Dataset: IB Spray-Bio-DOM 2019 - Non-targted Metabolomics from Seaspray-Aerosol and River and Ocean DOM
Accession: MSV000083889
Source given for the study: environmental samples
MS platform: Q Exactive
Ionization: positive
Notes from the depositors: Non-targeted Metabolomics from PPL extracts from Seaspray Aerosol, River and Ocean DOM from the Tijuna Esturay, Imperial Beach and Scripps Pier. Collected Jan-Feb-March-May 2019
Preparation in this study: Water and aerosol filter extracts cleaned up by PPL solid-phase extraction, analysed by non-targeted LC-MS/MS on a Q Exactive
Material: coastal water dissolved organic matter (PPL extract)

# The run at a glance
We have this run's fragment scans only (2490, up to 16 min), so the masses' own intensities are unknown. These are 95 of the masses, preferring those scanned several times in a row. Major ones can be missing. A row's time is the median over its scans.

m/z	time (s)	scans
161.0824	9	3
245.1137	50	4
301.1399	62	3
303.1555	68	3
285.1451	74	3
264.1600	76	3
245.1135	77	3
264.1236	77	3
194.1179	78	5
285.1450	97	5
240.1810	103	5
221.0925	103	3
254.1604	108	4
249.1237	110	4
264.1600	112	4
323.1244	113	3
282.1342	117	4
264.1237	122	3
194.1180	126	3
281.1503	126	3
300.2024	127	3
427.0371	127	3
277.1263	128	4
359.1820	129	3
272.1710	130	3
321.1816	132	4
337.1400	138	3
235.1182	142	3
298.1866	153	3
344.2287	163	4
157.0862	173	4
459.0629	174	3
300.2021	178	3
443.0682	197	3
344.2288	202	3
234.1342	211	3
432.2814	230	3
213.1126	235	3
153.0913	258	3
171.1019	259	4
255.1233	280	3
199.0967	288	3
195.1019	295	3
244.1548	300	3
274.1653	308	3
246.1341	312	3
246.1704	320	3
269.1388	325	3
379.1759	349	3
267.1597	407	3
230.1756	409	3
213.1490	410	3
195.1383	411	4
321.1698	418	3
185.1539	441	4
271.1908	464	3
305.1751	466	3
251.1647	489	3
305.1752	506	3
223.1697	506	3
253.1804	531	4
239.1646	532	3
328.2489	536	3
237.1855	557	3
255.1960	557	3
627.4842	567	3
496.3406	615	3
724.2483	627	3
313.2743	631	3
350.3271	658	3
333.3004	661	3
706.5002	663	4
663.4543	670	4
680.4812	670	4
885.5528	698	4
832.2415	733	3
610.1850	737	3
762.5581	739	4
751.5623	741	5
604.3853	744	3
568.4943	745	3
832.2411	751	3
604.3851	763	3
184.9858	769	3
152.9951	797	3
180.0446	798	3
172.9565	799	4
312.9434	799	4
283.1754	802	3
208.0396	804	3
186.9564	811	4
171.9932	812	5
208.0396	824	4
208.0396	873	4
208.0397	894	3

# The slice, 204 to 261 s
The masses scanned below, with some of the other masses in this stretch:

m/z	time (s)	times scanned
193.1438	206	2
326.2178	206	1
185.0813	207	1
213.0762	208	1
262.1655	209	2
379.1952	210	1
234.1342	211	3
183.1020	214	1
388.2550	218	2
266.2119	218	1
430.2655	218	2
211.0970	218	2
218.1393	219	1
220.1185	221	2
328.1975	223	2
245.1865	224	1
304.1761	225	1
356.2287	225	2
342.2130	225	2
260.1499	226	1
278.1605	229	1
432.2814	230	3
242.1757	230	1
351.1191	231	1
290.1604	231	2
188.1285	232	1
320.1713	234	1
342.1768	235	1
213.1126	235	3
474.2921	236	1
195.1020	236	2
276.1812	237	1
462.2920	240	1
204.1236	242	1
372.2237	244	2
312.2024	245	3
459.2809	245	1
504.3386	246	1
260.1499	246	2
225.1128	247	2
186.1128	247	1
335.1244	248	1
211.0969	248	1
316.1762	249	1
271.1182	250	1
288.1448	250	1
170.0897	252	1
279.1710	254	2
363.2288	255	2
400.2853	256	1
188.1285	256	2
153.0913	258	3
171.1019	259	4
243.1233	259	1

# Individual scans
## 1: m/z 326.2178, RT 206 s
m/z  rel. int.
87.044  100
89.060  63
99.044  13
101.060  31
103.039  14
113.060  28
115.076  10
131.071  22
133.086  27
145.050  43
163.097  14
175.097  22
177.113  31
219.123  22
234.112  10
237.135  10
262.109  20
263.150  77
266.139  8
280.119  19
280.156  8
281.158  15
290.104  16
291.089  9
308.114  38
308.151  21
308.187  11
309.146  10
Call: Likely formula C14H28O7 ([M+NH4]+, ion C14H32NO7+).
Assigned peaks: m/z 87.044 C4H7O2+; m/z 89.060 C4H9O2+; m/z 99.044 C5H7O2+; m/z 101.060 C5H9O2+; m/z 103.039 C4H7O3+; m/z 113.060 C6H9O2+; m/z 115.076 C6H11O2+; m/z 131.071 C6H11O3+; m/z 133.086 C6H13O3+; m/z 145.050 C6H9O4+; m/z 163.097 C7H15O4+; m/z 175.097 C8H15O4+; m/z 177.113 C8H17O4+; m/z 263.150 C12H23O6+

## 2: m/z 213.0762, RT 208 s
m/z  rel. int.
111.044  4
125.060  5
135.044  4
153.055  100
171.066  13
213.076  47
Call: Likely formula C10H12O5 ([M+H]+, ion C10H13O5+).
Assigned peaks: m/z 111.044 C6H7O2+; m/z 125.060 C7H9O2+ (loss of C3H4O3); m/z 135.044 C8H7O2+ (loss of C2H6O3); m/z 153.055 C8H9O3+ (loss of C2H4O2); m/z 171.066 C8H11O4+ (loss of C2H2O); m/z 213.076 precursor
Structure candidates for C10H12O5 [M+H]+, most likely first: Asperlin, CC(=O)OC1C=CC(=O)OC1C1OC1C 0.36; (5-oxo-4,10-dioxatricyclo[5.2.1.02,6]decan-8-yl) acetate, CC(=O)OC1CC2OC1C1C(=O)OCC21 0.04; CC(=O)OC1CC2OC(=O)CC2C1C=O 0.03; other 0.57

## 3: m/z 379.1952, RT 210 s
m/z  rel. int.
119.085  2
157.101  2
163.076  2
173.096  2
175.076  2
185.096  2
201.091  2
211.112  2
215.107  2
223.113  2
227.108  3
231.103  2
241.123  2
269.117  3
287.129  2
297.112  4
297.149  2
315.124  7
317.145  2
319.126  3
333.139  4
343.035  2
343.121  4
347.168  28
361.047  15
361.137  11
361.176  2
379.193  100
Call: Tentative composition C15H32NaO9+. Another ion of the same compound would help confirm this.

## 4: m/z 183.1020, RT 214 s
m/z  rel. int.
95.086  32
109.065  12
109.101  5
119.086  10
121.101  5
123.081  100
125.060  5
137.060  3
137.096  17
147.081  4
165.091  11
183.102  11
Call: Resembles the [M+H]+ spectrum of a known compound (COc1ccc(OC)c(CCN)c1, m/z 182.1176); the precursor differs by +O -HN. Likely C10H14O3, observed as [M+H]+. The link is tentative.
Assigned peaks: m/z 95.086 C7H11+ (loss of C3H4O3); m/z 109.065 C7H9O+ (loss of C3H6O2); m/z 109.101 C8H13+ (loss of C2H2O3); m/z 119.086 C9H11+ (loss of CH2O2 + H2O); m/z 125.060 C7H9O2+ (loss of C3H6O); m/z 137.096 C9H13O+ (loss of CH2O2); m/z 147.081 C10H11O+ (loss of 2 H2O); m/z 165.091 C10H13O2+ (loss of H2O); m/z 183.102 precursor

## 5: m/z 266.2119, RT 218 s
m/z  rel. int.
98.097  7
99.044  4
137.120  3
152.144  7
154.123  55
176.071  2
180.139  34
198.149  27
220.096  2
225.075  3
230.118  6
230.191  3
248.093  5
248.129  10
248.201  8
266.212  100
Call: Composition C16H28NO2+; not identified further.
Assigned peaks: m/z 98.097 C6H12N+; m/z 99.044 C5H7O2+; m/z 152.144 C10H18N+; m/z 154.123 C9H16NO+; m/z 180.139 C11H18NO+ (loss of C5H10O); m/z 198.149 C11H20NO2+ (loss of C5H8); m/z 230.191 C16H24N+ (loss of 2 H2O); m/z 248.201 C16H26NO+ (loss of H2O); m/z 266.212 precursor

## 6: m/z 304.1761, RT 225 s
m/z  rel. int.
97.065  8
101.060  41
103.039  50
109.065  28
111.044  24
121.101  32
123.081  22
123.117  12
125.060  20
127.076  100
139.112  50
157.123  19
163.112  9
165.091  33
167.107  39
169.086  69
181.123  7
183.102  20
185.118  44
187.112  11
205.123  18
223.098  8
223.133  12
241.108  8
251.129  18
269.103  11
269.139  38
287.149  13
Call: Composition C14H26NO6+; not identified further.
Assigned peaks: m/z 97.065 C6H9O+; m/z 101.060 C5H9O2+; m/z 103.039 C4H7O3+; m/z 109.065 C7H9O+; m/z 111.044 C6H7O2+; m/z 123.117 C9H15+; m/z 125.060 C7H9O2+; m/z 127.076 C7H11O2+; m/z 139.112 C9H15O+; m/z 157.123 C9H17O2+; m/z 163.112 C11H15O+; m/z 165.091 C10H13O2+; m/z 167.107 C10H15O2+; m/z 169.086 C9H13O3+; m/z 181.123 C11H17O2+; m/z 183.102 C10H15O3+; m/z 185.118 C10H17O3+; m/z 187.112 C13H15O+; m/z 205.123 C13H17O2+; m/z 223.133 C13H19O3+; m/z 241.108 C12H17O5+; m/z 251.129 C14H19O4+ (loss of 2 H2O + NH3); m/z 269.139 C14H21O5+ (loss of H2O + NH3); m/z 287.149 C14H23O6+ (loss of NH3)

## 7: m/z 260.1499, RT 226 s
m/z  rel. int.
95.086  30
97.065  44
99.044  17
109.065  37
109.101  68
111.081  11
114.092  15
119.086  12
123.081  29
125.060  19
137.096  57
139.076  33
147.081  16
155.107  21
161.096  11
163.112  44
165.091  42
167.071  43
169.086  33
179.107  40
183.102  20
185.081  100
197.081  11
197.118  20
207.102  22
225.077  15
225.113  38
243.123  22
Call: Composition C12H22NO5+; not identified further.
Assigned peaks: m/z 95.086 C7H11+; m/z 97.065 C6H9O+; m/z 99.044 C5H7O2+; m/z 109.065 C7H9O+; m/z 109.101 C8H13+; m/z 111.081 C7H11O+; m/z 119.086 C9H11+; m/z 125.060 C7H9O2+; m/z 137.096 C9H13O+; m/z 139.076 C8H11O2+; m/z 147.081 C10H11O+; m/z 155.107 C9H15O2+; m/z 161.096 C11H13O+; m/z 163.112 C11H15O+; m/z 165.091 C10H13O2+; m/z 167.071 C9H11O3+; m/z 169.086 C9H13O3+ (loss of C3H9NO2); m/z 179.107 C11H15O2+; m/z 183.102 C10H15O3+ (loss of C2H7NO2); m/z 185.081 C9H13O4+ (loss of C3H9NO); m/z 197.081 C10H13O4+; m/z 197.118 C11H17O3+ (loss of CH5NO2); m/z 207.102 C12H15O3+ (loss of 2 H2O + NH3); m/z 225.113 C12H17O4+ (loss of H2O + NH3); m/z 243.123 C12H19O5+ (loss of NH3)

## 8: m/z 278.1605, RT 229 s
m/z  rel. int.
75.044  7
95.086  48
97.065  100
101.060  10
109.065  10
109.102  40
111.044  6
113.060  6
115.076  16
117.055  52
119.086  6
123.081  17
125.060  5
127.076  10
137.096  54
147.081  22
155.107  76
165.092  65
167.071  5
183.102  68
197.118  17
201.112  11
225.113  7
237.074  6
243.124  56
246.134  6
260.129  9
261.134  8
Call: Composition C12H24NO6+; not identified further.
Assigned peaks: m/z 75.044 C3H7O2+; m/z 95.086 C7H11+; m/z 97.065 C6H9O+; m/z 101.060 C5H9O2+; m/z 109.065 C7H9O+; m/z 109.102 C8H13+; m/z 111.044 C6H7O2+; m/z 113.060 C6H9O2+; m/z 115.076 C6H11O2+; m/z 117.055 C5H9O3+; m/z 119.086 C9H11+; m/z 125.060 C7H9O2+; m/z 127.076 C7H11O2+; m/z 137.096 C9H13O+; m/z 147.081 C10H11O+; m/z 155.107 C9H15O2+; m/z 165.092 C10H13O2+; m/z 167.071 C9H11O3+; m/z 183.102 C10H15O3+; m/z 197.118 C11H17O3+; m/z 201.112 C10H17O4+ (loss of C2H7NO2); m/z 225.113 C12H17O4+ (loss of 2 H2O + NH3); m/z 243.124 C12H19O5+ (loss of H2O + NH3); m/z 246.134 C11H20NO5+ (loss of CH4O); m/z 261.134 C12H21O6+ (loss of NH3)

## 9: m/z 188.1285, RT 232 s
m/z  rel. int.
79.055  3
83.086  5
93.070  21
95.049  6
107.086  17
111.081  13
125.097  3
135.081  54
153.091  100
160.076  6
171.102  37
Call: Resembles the [M+NH4]+ spectrum of gamma-Octanolactone (CCCCC1CCC(=O)O1, m/z 160.1332); the precursor differs by +CO. Ion C9H18NO3+, neutral C9H14O3. Treat the relationship as a lead only.
Assigned peaks: m/z 79.055 C6H7+; m/z 83.086 C6H11+; m/z 95.049 C6H7O+; m/z 107.086 C8H11+; m/z 111.081 C7H11O+ (loss of C2H7NO2); m/z 125.097 C8H13O+ (loss of CH5NO2); m/z 135.081 C9H11O+ (loss of 2 H2O + NH3); m/z 153.091 C9H13O2+ (loss of H2O + NH3); m/z 171.102 C9H15O3+ (loss of NH3)

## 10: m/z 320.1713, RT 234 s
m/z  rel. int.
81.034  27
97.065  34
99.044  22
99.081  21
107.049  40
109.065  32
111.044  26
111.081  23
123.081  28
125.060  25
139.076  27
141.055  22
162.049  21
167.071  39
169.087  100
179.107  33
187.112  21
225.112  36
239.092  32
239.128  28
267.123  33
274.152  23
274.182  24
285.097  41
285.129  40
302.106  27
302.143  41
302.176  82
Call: Low-mass fragments fit 169.087 C9H13O3+, 141.055 C7H9O3+, 139.076 C8H11O2+, 125.060 C7H9O2+, 111.081 C7H11O+, 111.044 C6H7O2+, 109.065 C7H9O+, 107.049 C7H7O+, 99.081 C6H11O+, 99.044 C5H7O2+, 97.065 C6H9O+, 81.034 C5H5O+. No formula scored well. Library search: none.

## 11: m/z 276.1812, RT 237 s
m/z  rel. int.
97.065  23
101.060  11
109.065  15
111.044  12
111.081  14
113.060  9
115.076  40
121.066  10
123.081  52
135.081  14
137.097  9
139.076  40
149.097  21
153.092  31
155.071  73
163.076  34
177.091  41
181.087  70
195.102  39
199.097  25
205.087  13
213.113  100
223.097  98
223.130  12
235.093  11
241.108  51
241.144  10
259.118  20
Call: Tentative composition C13H26NO5+.
Assigned peaks: m/z 97.065 C6H9O+; m/z 101.060 C5H9O2+; m/z 109.065 C7H9O+; m/z 111.044 C6H7O2+; m/z 111.081 C7H11O+; m/z 113.060 C6H9O2+; m/z 115.076 C6H11O2+; m/z 121.066 C8H9O+; m/z 135.081 C9H11O+; m/z 137.097 C9H13O+; m/z 139.076 C8H11O2+; m/z 149.097 C10H13O+; m/z 163.076 C10H11O2+; m/z 177.091 C11H13O2+; m/z 181.087 C10H13O3+; m/z 195.102 C11H15O3+; m/z 199.097 C10H15O4+; m/z 213.113 C11H17O4+; m/z 241.144 C13H21O4+ (loss of H2O + NH3)

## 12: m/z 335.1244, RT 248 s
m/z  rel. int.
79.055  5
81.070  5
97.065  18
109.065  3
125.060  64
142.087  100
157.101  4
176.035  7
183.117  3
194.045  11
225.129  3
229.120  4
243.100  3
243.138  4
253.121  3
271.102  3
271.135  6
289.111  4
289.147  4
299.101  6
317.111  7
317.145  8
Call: Tentative composition C16H19N2O6+.
Assigned peaks: m/z 79.055 C6H7+; m/z 81.070 C6H9+; m/z 97.065 C6H9O+; m/z 125.060 C7H9O2+; m/z 142.087 C7H12NO2+; m/z 157.101 C12H13+; m/z 176.035 C9H6NO3+; m/z 194.045 C9H8NO4+

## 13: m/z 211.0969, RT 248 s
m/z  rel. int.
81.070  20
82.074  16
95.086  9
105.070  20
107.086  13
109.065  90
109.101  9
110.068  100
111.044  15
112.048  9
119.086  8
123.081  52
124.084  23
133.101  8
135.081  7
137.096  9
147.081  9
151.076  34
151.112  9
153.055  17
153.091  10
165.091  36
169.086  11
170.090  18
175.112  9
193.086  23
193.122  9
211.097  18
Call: Likely formula C11H14O4 ([M+H]+, ion C11H15O4+).
Assigned peaks: m/z 81.070 C6H9+; m/z 95.086 C7H11+; m/z 105.070 C8H9+; m/z 107.086 C8H11+; m/z 109.065 C7H9O+; m/z 109.101 C8H13+; m/z 111.044 C6H7O2+; m/z 119.086 C9H11+ (loss of C2H4O4); m/z 133.101 C10H13+ (loss of CH2O4); m/z 135.081 C9H11O+ (loss of C2H4O3); m/z 137.096 C9H13O+ (loss of C2H2O3); m/z 147.081 C10H11O+ (loss of CH2O2 + H2O); m/z 151.076 C9H11O2+ (loss of C2H4O2); m/z 153.055 C8H9O3+ (loss of C3H6O); m/z 153.091 C9H13O2+ (loss of C2H2O2); m/z 165.091 C10H13O2+ (loss of CH2O2); m/z 169.086 C9H13O3+ (loss of C2H2O); m/z 193.086 C11H13O3+ (loss of H2O); m/z 211.097 precursor

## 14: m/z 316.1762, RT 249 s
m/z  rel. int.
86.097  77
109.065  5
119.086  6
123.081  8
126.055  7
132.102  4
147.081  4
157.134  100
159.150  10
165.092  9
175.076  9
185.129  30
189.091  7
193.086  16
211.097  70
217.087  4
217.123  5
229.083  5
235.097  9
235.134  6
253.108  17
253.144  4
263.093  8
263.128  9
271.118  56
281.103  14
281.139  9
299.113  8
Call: Tentative composition C15H26NO6+. The call may need more than this one scan.
Assigned peaks: m/z 86.097 C5H12N+; m/z 109.065 C7H9O+; m/z 119.086 C9H11+; m/z 126.055 C6H8NO2+; m/z 132.102 C6H14NO2+; m/z 147.081 C10H11O+; m/z 165.092 C10H13O2+; m/z 189.091 C12H13O2+; m/z 211.097 C11H15O4+; m/z 217.087 C13H13O3+; m/z 217.123 C14H17O2+; m/z 235.097 C13H15O4+; m/z 235.134 C14H19O3+; m/z 253.108 C13H17O5+; m/z 253.144 C14H21O4+ (loss of CH5NO2); m/z 263.128 C15H19O4+ (loss of 2 H2O + NH3); m/z 271.118 C13H19O6+ (loss of C2H7N); m/z 281.139 C15H21O5+ (loss of H2O + NH3)

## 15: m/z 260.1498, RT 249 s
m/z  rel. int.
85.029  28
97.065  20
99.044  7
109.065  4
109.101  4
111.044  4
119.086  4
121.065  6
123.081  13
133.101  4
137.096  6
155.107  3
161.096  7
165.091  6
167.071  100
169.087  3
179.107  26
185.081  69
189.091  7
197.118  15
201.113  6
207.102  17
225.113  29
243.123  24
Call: Composition C12H22NO5+; not identified further.
Assigned peaks: m/z 85.029 C4H5O2+; m/z 97.065 C6H9O+; m/z 99.044 C5H7O2+; m/z 121.065 C8H9O+; m/z 133.101 C10H13+; m/z 137.096 C9H13O+; m/z 161.096 C11H13O+; m/z 165.091 C10H13O2+; m/z 167.071 C9H11O3+; m/z 179.107 C11H15O2+; m/z 185.081 C9H13O4+ (loss of C3H9NO); m/z 189.091 C12H13O2+; m/z 197.118 C11H17O3+ (loss of CH5NO2); m/z 201.113 C10H17O4+ (loss of C2H5NO); m/z 207.102 C12H15O3+ (loss of 2 H2O + NH3); m/z 225.113 C12H17O4+ (loss of H2O + NH3); m/z 243.123 C12H19O5+ (loss of NH3)

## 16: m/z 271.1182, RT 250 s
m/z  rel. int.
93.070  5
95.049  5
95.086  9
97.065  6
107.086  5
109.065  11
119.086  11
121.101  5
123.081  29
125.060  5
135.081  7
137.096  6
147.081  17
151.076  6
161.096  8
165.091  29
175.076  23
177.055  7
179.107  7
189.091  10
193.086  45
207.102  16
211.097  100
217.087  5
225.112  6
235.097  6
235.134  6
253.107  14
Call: Composition C13H19O6+; not identified further.
Assigned peaks: m/z 93.070 C7H9+; m/z 95.049 C6H7O+; m/z 95.086 C7H11+; m/z 97.065 C6H9O+; m/z 107.086 C8H11+; m/z 109.065 C7H9O+; m/z 119.086 C9H11+; m/z 125.060 C7H9O2+; m/z 135.081 C9H11O+; m/z 137.096 C9H13O+; m/z 147.081 C10H11O+; m/z 151.076 C9H11O2+; m/z 161.096 C11H13O+; m/z 165.091 C10H13O2+; m/z 175.076 C11H11O2+; m/z 177.055 C10H9O3+; m/z 179.107 C11H15O2+ (loss of C2H4O4); m/z 189.091 C12H13O2+; m/z 193.086 C11H13O3+ (loss of C2H6O3); m/z 207.102 C12H15O3+ (loss of CH2O2 + H2O); m/z 211.097 C11H15O4+ (loss of C2H4O2); m/z 225.112 C12H17O4+ (loss of CH2O2); m/z 235.097 C13H15O4+ (loss of 2 H2O); m/z 253.107 C13H17O5+ (loss of H2O)

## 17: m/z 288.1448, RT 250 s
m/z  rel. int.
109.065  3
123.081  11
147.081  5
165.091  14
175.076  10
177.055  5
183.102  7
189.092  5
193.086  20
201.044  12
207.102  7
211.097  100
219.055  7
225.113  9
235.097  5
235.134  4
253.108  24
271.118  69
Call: Likely formula C13H18O6 ([M+NH4]+, ion C13H22NO6+).
Assigned peaks: m/z 147.081 C10H11O+; m/z 165.091 C10H13O2+; m/z 175.076 C11H11O2+; m/z 177.055 C10H9O3+; m/z 183.102 C10H15O3+; m/z 189.092 C12H13O2+; m/z 193.086 C11H13O3+; m/z 207.102 C12H15O3+; m/z 211.097 C11H15O4+ (loss of C2H7NO2); m/z 225.113 C12H17O4+ (loss of CH5NO2); m/z 235.097 C13H15O4+ (loss of 2 H2O + NH3); m/z 253.108 C13H17O5+ (loss of H2O + NH3); m/z 271.118 C13H19O6+ (loss of NH3)

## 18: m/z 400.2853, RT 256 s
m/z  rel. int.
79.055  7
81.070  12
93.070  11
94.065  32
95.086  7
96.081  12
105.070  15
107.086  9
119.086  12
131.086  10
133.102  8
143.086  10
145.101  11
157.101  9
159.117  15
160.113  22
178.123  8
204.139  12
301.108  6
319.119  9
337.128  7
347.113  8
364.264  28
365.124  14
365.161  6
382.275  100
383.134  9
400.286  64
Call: Likely formula C25H37NO3 ([M+H]+, ion C25H38NO3+).
Assigned peaks: m/z 79.055 C6H7+; m/z 81.070 C6H9+; m/z 93.070 C7H9+; m/z 94.065 C6H8N+; m/z 95.086 C7H11+; m/z 96.081 C6H10N+; m/z 105.070 C8H9+; m/z 107.086 C8H11+; m/z 119.086 C9H11+; m/z 131.086 C10H11+; m/z 133.102 C10H13+; m/z 143.086 C11H11+; m/z 145.101 C11H13+; m/z 157.101 C12H13+; m/z 159.117 C12H15+; m/z 160.113 C11H14N+; m/z 178.123 C11H16NO+; m/z 204.139 C13H18NO+; m/z 364.264 C25H34NO+ (loss of 2 H2O); m/z 382.275 C25H36NO2+ (loss of H2O); m/z 400.286 precursor

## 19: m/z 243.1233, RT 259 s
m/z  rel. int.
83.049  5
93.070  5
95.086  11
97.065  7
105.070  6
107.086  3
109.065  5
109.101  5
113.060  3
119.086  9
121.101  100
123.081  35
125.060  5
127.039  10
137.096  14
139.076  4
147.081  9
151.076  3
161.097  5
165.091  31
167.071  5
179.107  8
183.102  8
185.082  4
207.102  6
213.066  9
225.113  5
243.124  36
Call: Likely formula C12H18O5 ([M+H]+, ion C12H19O5+).
Assigned peaks: m/z 83.049 C5H7O+; m/z 93.070 C7H9+; m/z 95.086 C7H11+; m/z 97.065 C6H9O+; m/z 105.070 C8H9+; m/z 109.065 C7H9O+; m/z 109.101 C8H13+; m/z 119.086 C9H11+; m/z 125.060 C7H9O2+; m/z 127.039 C6H7O3+; m/z 137.096 C9H13O+; m/z 147.081 C10H11O+; m/z 161.097 C11H13O+; m/z 165.091 C10H13O2+ (loss of C2H6O3); m/z 167.071 C9H11O3+ (loss of C3H8O2); m/z 179.107 C11H15O2+ (loss of CH2O2 + H2O); m/z 183.102 C10H15O3+ (loss of C2H4O2); m/z 185.082 C9H13O4+ (loss of C3H6O); m/z 207.102 C12H15O3+ (loss of 2 H2O); m/z 225.113 C12H17O4+ (loss of H2O); m/z 243.124 precursor

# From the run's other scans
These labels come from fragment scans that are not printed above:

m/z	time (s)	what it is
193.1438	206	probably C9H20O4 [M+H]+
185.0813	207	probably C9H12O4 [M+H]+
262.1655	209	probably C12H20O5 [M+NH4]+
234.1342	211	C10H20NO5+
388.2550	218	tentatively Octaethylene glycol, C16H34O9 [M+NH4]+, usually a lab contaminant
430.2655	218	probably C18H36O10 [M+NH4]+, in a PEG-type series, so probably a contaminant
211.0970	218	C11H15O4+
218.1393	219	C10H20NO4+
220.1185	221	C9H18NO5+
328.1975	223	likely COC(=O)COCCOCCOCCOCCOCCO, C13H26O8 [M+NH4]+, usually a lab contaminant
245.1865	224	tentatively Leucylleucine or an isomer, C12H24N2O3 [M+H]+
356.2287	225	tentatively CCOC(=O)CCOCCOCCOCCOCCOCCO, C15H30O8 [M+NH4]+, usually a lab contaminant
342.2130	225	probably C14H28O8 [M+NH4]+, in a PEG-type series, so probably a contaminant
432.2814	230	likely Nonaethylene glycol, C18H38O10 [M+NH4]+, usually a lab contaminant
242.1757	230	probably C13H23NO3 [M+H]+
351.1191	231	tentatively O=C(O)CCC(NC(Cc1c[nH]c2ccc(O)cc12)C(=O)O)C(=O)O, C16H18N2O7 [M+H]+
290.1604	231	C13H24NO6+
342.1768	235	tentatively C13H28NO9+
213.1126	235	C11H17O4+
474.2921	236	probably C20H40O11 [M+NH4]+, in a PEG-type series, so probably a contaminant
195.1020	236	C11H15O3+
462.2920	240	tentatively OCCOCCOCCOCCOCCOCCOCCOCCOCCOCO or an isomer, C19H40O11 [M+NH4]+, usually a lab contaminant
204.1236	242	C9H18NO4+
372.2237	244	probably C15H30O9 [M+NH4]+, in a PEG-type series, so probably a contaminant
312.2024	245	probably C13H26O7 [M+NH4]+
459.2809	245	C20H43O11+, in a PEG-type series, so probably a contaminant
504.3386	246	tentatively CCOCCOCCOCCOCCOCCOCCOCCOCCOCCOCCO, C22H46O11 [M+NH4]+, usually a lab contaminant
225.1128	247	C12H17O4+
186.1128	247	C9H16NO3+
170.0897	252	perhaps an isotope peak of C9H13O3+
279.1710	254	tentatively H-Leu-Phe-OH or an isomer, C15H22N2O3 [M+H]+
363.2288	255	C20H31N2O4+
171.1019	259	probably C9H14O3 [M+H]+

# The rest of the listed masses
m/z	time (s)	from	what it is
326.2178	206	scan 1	probably C14H28O7 [M+NH4]+
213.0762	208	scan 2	probably C10H12O5 [M+H]+
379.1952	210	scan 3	tentatively C15H32NaO9+
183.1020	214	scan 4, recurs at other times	probably C10H14O3 [M+H]+ (perhaps background, or a peak's tail)
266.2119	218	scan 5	C16H28NO2+
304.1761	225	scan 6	C14H26NO6+
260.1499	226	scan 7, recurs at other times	C12H22NO5+ (perhaps background, or a peak's tail)
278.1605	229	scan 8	C12H24NO6+
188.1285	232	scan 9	probably C9H14O3 [M+NH4]+
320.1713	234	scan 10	unknown
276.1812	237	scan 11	tentatively C13H26NO5+
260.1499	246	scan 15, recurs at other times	C12H22NO5+ (perhaps background, or a peak's tail)
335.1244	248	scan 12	tentatively C16H19N2O6+
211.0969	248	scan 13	probably C11H14O4 [M+H]+
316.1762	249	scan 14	tentatively C15H26NO6+
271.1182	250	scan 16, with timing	probably [M+H]+ of the molecule that gives 288.1448 (C13H18O6)
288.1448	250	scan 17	probably C13H18O6 [M+NH4]+
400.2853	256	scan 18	probably C25H37NO3 [M+H]+
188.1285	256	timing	probably [M+NH4]+ of the molecule that gives 171.1019 (C9H14O3)
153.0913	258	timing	probably [M+H-H2O]+ of the molecule that gives 171.1019 (C9H14O3)
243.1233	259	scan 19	probably C12H18O5 [M+H]+

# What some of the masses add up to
- At 250 s, 2 masses probably come from one molecule, C13H18O6: 288.1448 [M+NH4]+ and 271.1182 [M+H]+.
- At 259 s, 3 masses probably come from one molecule, C9H14O3: 171.1019 [M+H]+, 188.1285 [M+NH4]+ and 153.0913 [M+H-H2O]+.